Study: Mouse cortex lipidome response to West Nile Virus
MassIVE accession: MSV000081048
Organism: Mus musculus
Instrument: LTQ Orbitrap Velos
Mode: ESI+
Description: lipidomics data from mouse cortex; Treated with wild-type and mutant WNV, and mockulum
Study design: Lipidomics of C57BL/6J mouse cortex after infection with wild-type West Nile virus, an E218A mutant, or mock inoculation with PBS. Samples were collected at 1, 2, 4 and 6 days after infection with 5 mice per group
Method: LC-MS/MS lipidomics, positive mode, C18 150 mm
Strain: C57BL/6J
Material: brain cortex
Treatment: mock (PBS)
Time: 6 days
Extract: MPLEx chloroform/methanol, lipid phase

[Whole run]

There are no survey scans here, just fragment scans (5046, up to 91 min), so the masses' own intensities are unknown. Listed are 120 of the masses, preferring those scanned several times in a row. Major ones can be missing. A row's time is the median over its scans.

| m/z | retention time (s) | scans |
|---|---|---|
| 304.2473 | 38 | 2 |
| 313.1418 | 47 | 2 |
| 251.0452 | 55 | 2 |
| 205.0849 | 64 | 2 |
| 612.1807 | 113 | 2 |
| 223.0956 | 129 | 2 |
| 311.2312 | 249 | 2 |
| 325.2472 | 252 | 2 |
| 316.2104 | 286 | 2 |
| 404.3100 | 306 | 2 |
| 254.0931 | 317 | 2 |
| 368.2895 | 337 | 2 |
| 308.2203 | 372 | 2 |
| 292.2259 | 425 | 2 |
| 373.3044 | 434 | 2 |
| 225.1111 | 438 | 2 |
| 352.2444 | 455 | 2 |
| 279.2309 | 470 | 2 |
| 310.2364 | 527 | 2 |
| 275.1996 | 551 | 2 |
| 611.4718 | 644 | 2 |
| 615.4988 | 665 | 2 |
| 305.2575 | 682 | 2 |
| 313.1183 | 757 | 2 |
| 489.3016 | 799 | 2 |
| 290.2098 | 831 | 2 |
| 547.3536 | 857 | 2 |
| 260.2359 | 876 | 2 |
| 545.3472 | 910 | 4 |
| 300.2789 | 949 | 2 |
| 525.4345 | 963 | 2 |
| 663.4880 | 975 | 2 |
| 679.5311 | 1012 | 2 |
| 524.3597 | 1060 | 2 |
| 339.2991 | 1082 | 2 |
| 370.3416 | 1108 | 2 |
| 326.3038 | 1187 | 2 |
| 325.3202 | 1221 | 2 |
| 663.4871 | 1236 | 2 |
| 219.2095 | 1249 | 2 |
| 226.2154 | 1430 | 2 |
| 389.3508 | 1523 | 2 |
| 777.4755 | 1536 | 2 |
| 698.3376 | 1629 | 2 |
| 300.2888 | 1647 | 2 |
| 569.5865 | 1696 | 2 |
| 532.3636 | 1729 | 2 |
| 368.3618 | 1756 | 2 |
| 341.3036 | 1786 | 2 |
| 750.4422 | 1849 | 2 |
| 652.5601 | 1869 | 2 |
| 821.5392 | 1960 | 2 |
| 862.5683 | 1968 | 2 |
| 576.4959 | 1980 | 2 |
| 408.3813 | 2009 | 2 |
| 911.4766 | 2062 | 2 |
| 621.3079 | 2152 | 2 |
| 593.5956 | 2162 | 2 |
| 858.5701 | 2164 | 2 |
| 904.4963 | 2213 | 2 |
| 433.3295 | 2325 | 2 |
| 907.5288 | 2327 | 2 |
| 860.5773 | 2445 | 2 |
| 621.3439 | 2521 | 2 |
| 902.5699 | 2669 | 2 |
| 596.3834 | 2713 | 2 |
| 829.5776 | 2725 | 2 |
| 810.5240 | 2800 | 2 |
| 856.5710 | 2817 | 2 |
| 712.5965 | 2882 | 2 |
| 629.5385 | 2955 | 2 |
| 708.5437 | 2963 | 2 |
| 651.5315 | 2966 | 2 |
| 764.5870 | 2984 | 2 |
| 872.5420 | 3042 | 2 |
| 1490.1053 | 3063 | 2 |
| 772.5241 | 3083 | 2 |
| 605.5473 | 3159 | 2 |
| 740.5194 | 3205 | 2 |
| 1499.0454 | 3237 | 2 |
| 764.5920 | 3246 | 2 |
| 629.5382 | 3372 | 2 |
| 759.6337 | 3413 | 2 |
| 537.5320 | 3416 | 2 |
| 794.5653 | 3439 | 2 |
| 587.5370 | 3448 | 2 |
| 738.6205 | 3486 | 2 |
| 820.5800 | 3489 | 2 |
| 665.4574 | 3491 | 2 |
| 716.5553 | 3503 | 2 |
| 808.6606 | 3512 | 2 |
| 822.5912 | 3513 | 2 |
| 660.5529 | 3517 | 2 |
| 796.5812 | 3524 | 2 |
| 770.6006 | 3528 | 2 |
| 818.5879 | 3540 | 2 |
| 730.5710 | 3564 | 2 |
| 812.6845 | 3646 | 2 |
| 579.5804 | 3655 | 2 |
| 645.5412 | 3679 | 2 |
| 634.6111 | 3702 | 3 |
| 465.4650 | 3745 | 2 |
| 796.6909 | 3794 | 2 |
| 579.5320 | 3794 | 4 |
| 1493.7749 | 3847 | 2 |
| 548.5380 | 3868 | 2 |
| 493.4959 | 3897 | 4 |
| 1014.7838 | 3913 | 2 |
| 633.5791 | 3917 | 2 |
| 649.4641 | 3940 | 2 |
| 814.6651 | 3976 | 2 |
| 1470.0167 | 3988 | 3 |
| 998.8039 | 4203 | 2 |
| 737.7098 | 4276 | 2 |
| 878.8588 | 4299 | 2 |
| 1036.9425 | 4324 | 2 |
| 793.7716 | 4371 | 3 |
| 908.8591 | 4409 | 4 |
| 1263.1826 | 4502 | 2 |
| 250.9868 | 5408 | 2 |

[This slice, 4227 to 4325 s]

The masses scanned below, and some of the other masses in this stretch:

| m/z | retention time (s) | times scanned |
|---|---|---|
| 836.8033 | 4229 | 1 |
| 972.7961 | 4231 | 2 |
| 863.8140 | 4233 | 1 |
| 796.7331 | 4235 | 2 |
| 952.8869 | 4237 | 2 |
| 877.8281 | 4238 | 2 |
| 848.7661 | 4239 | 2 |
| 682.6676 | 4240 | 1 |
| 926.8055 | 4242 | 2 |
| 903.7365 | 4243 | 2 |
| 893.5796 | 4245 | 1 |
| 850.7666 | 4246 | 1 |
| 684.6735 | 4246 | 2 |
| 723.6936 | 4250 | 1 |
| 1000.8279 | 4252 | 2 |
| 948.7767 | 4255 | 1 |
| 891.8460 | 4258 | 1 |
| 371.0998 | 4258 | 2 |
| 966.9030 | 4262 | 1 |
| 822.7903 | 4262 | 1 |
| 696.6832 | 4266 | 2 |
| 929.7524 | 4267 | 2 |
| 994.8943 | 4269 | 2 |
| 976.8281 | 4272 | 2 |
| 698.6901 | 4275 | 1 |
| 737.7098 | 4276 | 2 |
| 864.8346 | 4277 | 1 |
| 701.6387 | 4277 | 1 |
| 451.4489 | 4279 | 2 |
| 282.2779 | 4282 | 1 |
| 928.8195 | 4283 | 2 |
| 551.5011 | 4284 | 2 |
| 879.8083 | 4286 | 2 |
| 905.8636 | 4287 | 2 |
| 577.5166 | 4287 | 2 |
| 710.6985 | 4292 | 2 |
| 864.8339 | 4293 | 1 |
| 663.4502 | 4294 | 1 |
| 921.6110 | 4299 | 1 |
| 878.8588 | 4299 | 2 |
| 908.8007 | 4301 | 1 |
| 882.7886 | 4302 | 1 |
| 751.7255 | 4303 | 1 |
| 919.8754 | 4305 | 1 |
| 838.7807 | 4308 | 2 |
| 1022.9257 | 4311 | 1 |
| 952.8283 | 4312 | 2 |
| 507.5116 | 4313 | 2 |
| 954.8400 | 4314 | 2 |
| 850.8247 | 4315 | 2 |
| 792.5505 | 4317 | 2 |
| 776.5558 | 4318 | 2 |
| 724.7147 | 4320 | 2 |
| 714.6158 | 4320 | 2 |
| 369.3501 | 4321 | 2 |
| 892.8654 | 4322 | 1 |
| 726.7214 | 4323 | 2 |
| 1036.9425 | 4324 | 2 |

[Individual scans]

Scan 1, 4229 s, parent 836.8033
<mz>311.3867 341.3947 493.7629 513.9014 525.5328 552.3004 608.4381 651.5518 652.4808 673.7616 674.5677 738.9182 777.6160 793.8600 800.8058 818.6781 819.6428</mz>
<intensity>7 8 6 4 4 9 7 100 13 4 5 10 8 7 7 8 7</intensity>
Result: Ion formula probably C53H106NO5+. A better scan would help confirm this.

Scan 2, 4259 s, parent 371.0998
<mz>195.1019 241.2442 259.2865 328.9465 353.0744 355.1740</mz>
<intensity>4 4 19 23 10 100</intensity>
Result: Likely siloxane background ion. A better scan would help confirm this.

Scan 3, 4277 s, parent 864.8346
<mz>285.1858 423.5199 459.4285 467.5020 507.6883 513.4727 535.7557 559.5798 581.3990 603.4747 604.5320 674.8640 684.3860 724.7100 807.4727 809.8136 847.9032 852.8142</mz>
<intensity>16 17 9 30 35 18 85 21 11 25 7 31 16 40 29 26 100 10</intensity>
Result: Ion formula probably C55H110NO5+. A better scan would help confirm this.

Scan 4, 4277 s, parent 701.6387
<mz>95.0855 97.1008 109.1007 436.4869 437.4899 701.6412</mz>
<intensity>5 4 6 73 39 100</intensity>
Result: Ion formula probably C44H86NaO4+. This ion alone may not settle the call.

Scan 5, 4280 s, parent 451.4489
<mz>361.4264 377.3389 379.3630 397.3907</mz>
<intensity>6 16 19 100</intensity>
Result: Ion formula probably C30H59O2+. A better scan would help confirm this. Some main peaks are unassigned, so the spectrum may be mixed.

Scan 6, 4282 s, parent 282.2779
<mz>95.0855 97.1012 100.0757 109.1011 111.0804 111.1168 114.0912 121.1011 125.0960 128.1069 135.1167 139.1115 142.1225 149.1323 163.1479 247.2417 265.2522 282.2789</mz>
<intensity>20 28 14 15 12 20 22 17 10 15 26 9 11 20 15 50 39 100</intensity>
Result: A weak lead: FA 18:1 amide, C18H35NO, [M+H]+.
Peak formulas, by exact mass: m/z 95.0855 C7H11+; m/z 97.1012 C7H13+; m/z 100.0757 C5H10NO+; m/z 109.1011 C8H13+; m/z 111.0804 C7H11O+; m/z 111.1168 C8H15+; m/z 114.0912 C6H12NO+; m/z 121.1011 C9H13+; m/z 125.0960 C8H13O+; m/z 128.1069 C7H14NO+; m/z 135.1167 C10H15+; m/z 139.1115 C9H15O+; m/z 142.1225 C8H16NO+; m/z 149.1323 C11H17+; m/z 247.2417 C18H31+ (H2O + NH3 lost); m/z 265.2522 C18H33O+ (NH3 lost); m/z 282.2789 C18H36NO+ (precursor)

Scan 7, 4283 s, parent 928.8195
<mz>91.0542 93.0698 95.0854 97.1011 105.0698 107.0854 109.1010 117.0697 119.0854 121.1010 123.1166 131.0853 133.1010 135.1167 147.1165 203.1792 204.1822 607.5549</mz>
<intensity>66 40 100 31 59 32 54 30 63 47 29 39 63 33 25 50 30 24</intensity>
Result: Ion formula probably C59H108NO6+. What was isolated is the M+2 isotope of that ion.

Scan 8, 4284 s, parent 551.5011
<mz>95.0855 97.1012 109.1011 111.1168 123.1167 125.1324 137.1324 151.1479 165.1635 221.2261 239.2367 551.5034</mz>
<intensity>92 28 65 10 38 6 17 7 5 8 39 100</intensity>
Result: Composition C35H67O4+; not identified further.
Peak formulas, by exact mass: m/z 95.0855 C7H11+; m/z 97.1012 C7H13+; m/z 109.1011 C8H13+; m/z 111.1168 C8H15+; m/z 123.1167 C9H15+; m/z 125.1324 C9H17+; m/z 137.1324 C10H17+; m/z 151.1479 C11H19+; m/z 165.1635 C12H21+; m/z 221.2261 C16H29+; m/z 239.2367 C16H31O+; m/z 551.5034 C35H67O4+ (precursor)

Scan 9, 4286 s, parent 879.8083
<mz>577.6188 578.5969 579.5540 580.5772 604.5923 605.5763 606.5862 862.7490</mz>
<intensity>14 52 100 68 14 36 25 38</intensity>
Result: Ion formula probably C54H107N2O6+. A better scan would help confirm this.

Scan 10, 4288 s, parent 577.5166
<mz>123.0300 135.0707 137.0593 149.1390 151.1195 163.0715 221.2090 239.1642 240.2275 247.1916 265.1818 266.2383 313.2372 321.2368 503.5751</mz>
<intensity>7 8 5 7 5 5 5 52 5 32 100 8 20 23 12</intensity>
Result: Composition C37H69O4+; not identified further. A better scan would help confirm this.

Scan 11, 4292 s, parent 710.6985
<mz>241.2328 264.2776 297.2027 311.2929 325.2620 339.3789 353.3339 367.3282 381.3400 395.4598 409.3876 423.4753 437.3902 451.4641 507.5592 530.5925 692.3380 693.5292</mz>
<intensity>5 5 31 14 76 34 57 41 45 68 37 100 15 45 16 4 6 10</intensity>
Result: Ion formula probably C45H92NO4+.

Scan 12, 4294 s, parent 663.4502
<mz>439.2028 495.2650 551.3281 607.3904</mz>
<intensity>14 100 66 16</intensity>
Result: Likely Tris(2,4-di-tert-butylphenyl)phosphate, CC(C)(C)c1ccc(OP(=O)(Oc2ccc(C(C)(C)C)cc2C(C)(C)C)Oc2ccc(C(C)(C)C)cc2C(C)(C)C)c(C(C)(C)C)c1 (C42H63O4P, [M+H]+). Class: Organic phosphoric acids and derivatives.
Peak formulas, by exact mass: m/z 439.2028 C26H32O4P+; m/z 495.2650 C30H40O4P+; m/z 551.3281 C34H48O4P+; m/z 607.3904 C38H56O4P+ (C4H8 lost)
Structure candidates for C42H63O4P [M+H]+, most likely first: Tris(2,4-di-tert-butylphenyl)phosphate, CC(C)(C)c1ccc(OP(=O)(Oc2ccc(C(C)(C)C)cc2C(C)(C)C)Oc2ccc(C(C)(C)C)cc2C(C)(C)C)c(C(C)(C)C)c1 80%; tris(3,5-ditert-butylphenyl) phosphate, CC(C)(C)c1cc(OP(=O)(Oc2cc(C(C)(C)C)cc(C(C)(C)C)c2)Oc2cc(C(C)(C)C)cc(C(C)(C)C)c2)cc(C(C)(C)C)c1 4%; other 16%

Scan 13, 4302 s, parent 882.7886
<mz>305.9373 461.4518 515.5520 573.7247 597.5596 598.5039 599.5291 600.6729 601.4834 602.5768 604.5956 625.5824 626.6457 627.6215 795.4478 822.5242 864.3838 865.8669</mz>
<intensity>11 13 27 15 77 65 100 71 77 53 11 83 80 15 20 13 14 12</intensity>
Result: Ion formula probably C57H104NO5+.
Peak formulas, by exact mass: m/z 597.5596 C41H73O2+; m/z 599.5291 C39H69NO3+•; m/z 601.4834 C38H65O5+; m/z 602.5768 C44H74+•; m/z 604.5956 C44H76+•; m/z 626.6457 C40H84NO3+

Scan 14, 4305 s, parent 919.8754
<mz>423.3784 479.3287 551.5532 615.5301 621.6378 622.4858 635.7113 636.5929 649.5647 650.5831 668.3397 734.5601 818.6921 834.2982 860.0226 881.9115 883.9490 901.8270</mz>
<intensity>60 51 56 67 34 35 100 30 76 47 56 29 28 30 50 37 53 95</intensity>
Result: Ion formula probably C58H115N2O5+. A better scan would help confirm this.

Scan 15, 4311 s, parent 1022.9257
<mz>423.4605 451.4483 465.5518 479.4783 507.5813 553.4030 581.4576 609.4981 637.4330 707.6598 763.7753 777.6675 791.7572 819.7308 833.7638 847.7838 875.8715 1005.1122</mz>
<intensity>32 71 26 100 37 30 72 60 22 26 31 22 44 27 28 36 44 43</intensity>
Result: Ion formula probably C63H124NO8+. A better scan would help confirm this.

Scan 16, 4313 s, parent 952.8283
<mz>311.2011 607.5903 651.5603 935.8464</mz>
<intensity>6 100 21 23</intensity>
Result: Ion formula probably C61H110NO6+. A better scan would help confirm this.
Peak formulas, by exact mass: m/z 311.2011 C21H27O2+; m/z 651.5603 C43H73NO3+•

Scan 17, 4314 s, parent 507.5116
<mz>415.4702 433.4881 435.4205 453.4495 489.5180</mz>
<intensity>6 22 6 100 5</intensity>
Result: Ion formula probably C34H67O2+. A better scan would help confirm this. Some main peaks are unassigned, so the spectrum may be mixed.

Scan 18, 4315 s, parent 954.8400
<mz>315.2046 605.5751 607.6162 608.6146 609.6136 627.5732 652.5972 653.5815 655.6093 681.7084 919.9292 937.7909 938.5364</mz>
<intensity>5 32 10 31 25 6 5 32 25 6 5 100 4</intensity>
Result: Composition C61H112NO6+; not identified further. A better scan would help confirm this.

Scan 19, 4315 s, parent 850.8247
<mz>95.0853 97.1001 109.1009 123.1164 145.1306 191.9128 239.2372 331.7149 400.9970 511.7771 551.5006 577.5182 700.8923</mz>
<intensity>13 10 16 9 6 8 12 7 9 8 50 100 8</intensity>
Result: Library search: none. Formula: undetermined. Small ions: 123.1164 C9H15+, 109.1009 C8H13+, 95.0853 C7H11+.

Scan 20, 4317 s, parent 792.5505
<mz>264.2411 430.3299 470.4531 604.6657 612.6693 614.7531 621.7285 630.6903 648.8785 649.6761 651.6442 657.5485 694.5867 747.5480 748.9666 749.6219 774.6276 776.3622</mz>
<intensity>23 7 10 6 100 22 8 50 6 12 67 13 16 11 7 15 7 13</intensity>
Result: Ion formula probably C45H79NO8P+.

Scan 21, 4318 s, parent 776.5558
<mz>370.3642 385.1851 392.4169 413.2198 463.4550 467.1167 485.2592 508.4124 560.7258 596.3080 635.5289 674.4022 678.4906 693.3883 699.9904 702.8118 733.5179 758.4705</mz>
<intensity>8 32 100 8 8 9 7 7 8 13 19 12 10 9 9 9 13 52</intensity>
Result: Ion formula probably C45H79NO7P+.

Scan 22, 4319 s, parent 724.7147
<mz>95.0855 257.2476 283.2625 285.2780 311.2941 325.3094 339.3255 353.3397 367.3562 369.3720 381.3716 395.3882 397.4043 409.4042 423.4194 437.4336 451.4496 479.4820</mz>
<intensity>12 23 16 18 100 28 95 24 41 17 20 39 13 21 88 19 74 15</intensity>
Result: Tentatively 2-hexadecanoyloxytetradecyl hexadecanoate, CCCCCCCCCCCCCCCC(=O)OCC(CCCCCCCCCCCC)OC(=O)CCCCCCCCCCCCCCC or a related isomer (C46H90O4, [M+NH4]+).
Peak formulas, by exact mass: m/z 95.0855 C7H11+; m/z 257.2476 C16H33O2+; m/z 283.2625 C18H35O2+; m/z 285.2780 C18H37O2+; m/z 311.2941 C20H39O2+; m/z 325.3094 C21H41O2+; m/z 339.3255 C22H43O2+; m/z 353.3397 C23H45O2+; m/z 367.3562 C24H47O2+; m/z 369.3720 C24H49O2+; m/z 381.3716 C25H49O2+; m/z 395.3882 C26H51O2+; m/z 397.4043 C26H53O2+; m/z 409.4042 C27H53O2+; m/z 423.4194 C28H55O2+; m/z 437.4336 C29H57O2+; m/z 451.4496 C30H59O2+; m/z 479.4820 C32H63O2+

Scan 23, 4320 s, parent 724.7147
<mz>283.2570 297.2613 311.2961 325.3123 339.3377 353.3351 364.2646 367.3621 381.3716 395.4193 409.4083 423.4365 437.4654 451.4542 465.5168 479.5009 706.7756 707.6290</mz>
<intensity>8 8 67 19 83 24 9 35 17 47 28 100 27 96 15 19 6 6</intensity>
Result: Ion formula probably C46H94NO4+. Some main peaks are unassigned, so the spectrum may be mixed.

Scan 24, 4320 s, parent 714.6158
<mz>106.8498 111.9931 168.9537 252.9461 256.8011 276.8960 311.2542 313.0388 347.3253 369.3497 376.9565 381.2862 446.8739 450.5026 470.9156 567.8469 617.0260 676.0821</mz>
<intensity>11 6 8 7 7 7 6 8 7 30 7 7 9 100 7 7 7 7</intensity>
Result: Ion formula probably C49H80NO2+.
Peak formulas, by exact mass: m/z 369.3497 C27H45+; m/z 450.5026 C31H64N+

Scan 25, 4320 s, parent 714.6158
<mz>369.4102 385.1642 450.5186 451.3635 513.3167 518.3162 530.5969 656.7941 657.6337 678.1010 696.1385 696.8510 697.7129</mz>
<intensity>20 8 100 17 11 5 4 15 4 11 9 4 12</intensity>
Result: Ion formula probably C49H80NO2+. A better scan would help confirm this.

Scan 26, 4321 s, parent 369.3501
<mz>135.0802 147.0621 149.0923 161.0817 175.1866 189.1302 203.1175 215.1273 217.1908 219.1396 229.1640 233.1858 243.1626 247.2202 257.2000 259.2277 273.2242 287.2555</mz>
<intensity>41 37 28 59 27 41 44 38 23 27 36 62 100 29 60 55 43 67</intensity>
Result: Composition C27H45+; not identified further. A better scan would help confirm this. Some main peaks are unassigned, so the spectrum may be mixed.

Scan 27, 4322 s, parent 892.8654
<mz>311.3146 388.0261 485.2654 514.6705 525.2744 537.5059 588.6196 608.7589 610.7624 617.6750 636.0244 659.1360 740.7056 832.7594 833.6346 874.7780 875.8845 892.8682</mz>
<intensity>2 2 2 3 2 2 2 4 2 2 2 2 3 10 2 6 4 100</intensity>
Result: Ion formula probably C57H114NO5+. A better scan would help confirm this.

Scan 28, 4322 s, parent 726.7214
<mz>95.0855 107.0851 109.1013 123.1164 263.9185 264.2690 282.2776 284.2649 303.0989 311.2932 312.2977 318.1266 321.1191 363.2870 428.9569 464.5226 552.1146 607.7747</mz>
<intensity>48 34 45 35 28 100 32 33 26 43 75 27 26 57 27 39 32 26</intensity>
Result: Ion formula probably C46H94NO4+. What was isolated is the M+2 isotope of that ion.

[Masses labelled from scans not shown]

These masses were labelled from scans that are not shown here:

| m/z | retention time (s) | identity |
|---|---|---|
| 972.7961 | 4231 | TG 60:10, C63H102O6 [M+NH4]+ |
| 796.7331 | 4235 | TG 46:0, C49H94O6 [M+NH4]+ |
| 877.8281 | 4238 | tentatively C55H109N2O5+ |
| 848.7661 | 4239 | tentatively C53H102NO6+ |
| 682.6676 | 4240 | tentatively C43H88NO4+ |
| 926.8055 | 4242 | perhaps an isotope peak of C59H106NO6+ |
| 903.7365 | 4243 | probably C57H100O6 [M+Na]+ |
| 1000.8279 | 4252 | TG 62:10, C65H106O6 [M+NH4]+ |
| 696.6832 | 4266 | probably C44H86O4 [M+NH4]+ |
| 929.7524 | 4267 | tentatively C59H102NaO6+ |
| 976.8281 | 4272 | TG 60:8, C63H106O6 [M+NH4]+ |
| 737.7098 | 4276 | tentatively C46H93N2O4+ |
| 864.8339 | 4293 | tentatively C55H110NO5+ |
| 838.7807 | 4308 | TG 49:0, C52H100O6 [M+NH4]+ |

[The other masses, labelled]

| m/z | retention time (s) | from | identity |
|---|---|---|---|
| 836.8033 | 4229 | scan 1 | tentatively C53H106NO5+ |
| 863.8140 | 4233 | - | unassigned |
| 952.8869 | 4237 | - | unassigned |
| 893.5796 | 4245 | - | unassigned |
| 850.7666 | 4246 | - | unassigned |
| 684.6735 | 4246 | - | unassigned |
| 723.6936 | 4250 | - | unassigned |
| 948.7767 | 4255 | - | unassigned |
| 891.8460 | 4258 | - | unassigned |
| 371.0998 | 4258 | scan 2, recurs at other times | probably a siloxane background ion (perhaps background, or a peak's tail) |
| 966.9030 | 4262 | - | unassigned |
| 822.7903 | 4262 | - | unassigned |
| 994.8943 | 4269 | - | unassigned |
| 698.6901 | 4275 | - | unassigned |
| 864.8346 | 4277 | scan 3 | tentatively C55H110NO5+ |
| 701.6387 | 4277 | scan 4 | tentatively C44H86NaO4+ |
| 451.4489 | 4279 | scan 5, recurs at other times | tentatively C30H59O2+ (the spectrum may be mixed) (perhaps background, or a peak's tail) |
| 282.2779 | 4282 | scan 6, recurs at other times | tentatively FA 18:1 amide, C18H35NO [M+H]+, usually a lab contaminant (perhaps background, or a peak's tail) |
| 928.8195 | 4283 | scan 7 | perhaps an isotope peak of C59H108NO6+ |
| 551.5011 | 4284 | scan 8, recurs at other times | C35H67O4+ (perhaps background, or a peak's tail) |
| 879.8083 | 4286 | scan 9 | tentatively C54H107N2O6+ |
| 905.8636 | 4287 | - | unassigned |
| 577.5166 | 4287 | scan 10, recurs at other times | probably C37H69O4+ (perhaps background, or a peak's tail) |
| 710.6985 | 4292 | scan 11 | tentatively C45H92NO4+ |
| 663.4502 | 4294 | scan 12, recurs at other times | likely Tris(2,4-di-tert-butylphenyl)phosphate, C42H63O4P [M+H]+, usually a lab contaminant (perhaps background, or a peak's tail) |
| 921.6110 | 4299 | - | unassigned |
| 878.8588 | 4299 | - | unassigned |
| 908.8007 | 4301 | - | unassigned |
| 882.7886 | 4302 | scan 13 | tentatively C57H104NO5+ |
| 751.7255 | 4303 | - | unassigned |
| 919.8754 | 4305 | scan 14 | tentatively C58H115N2O5+ |
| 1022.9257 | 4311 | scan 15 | tentatively C63H124NO8+ |
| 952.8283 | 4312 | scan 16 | tentatively C61H110NO6+ |
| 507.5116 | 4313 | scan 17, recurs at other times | tentatively C34H67O2+ (the spectrum may be mixed) (perhaps background, or a peak's tail) |
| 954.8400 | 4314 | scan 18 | probably C61H112NO6+ |
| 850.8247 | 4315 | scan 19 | unassigned |
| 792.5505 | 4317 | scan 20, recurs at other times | tentatively C45H79NO8P+ (perhaps background, or a peak's tail) |
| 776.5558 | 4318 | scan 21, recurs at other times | tentatively C45H79NO7P+ (perhaps background, or a peak's tail) |
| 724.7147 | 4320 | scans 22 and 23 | tentatively 2-hexadecanoyloxytetradecyl hexadecanoate or an isomer, C46H90O4 [M+NH4]+ |
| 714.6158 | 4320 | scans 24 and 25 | tentatively C49H80NO2+ |
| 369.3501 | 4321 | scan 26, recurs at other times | probably C27H45+ (the spectrum may be mixed) (perhaps background, or a peak's tail) |
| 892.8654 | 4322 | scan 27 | tentatively C57H114NO5+ |
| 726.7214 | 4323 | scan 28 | perhaps an isotope peak of C46H94NO4+ |
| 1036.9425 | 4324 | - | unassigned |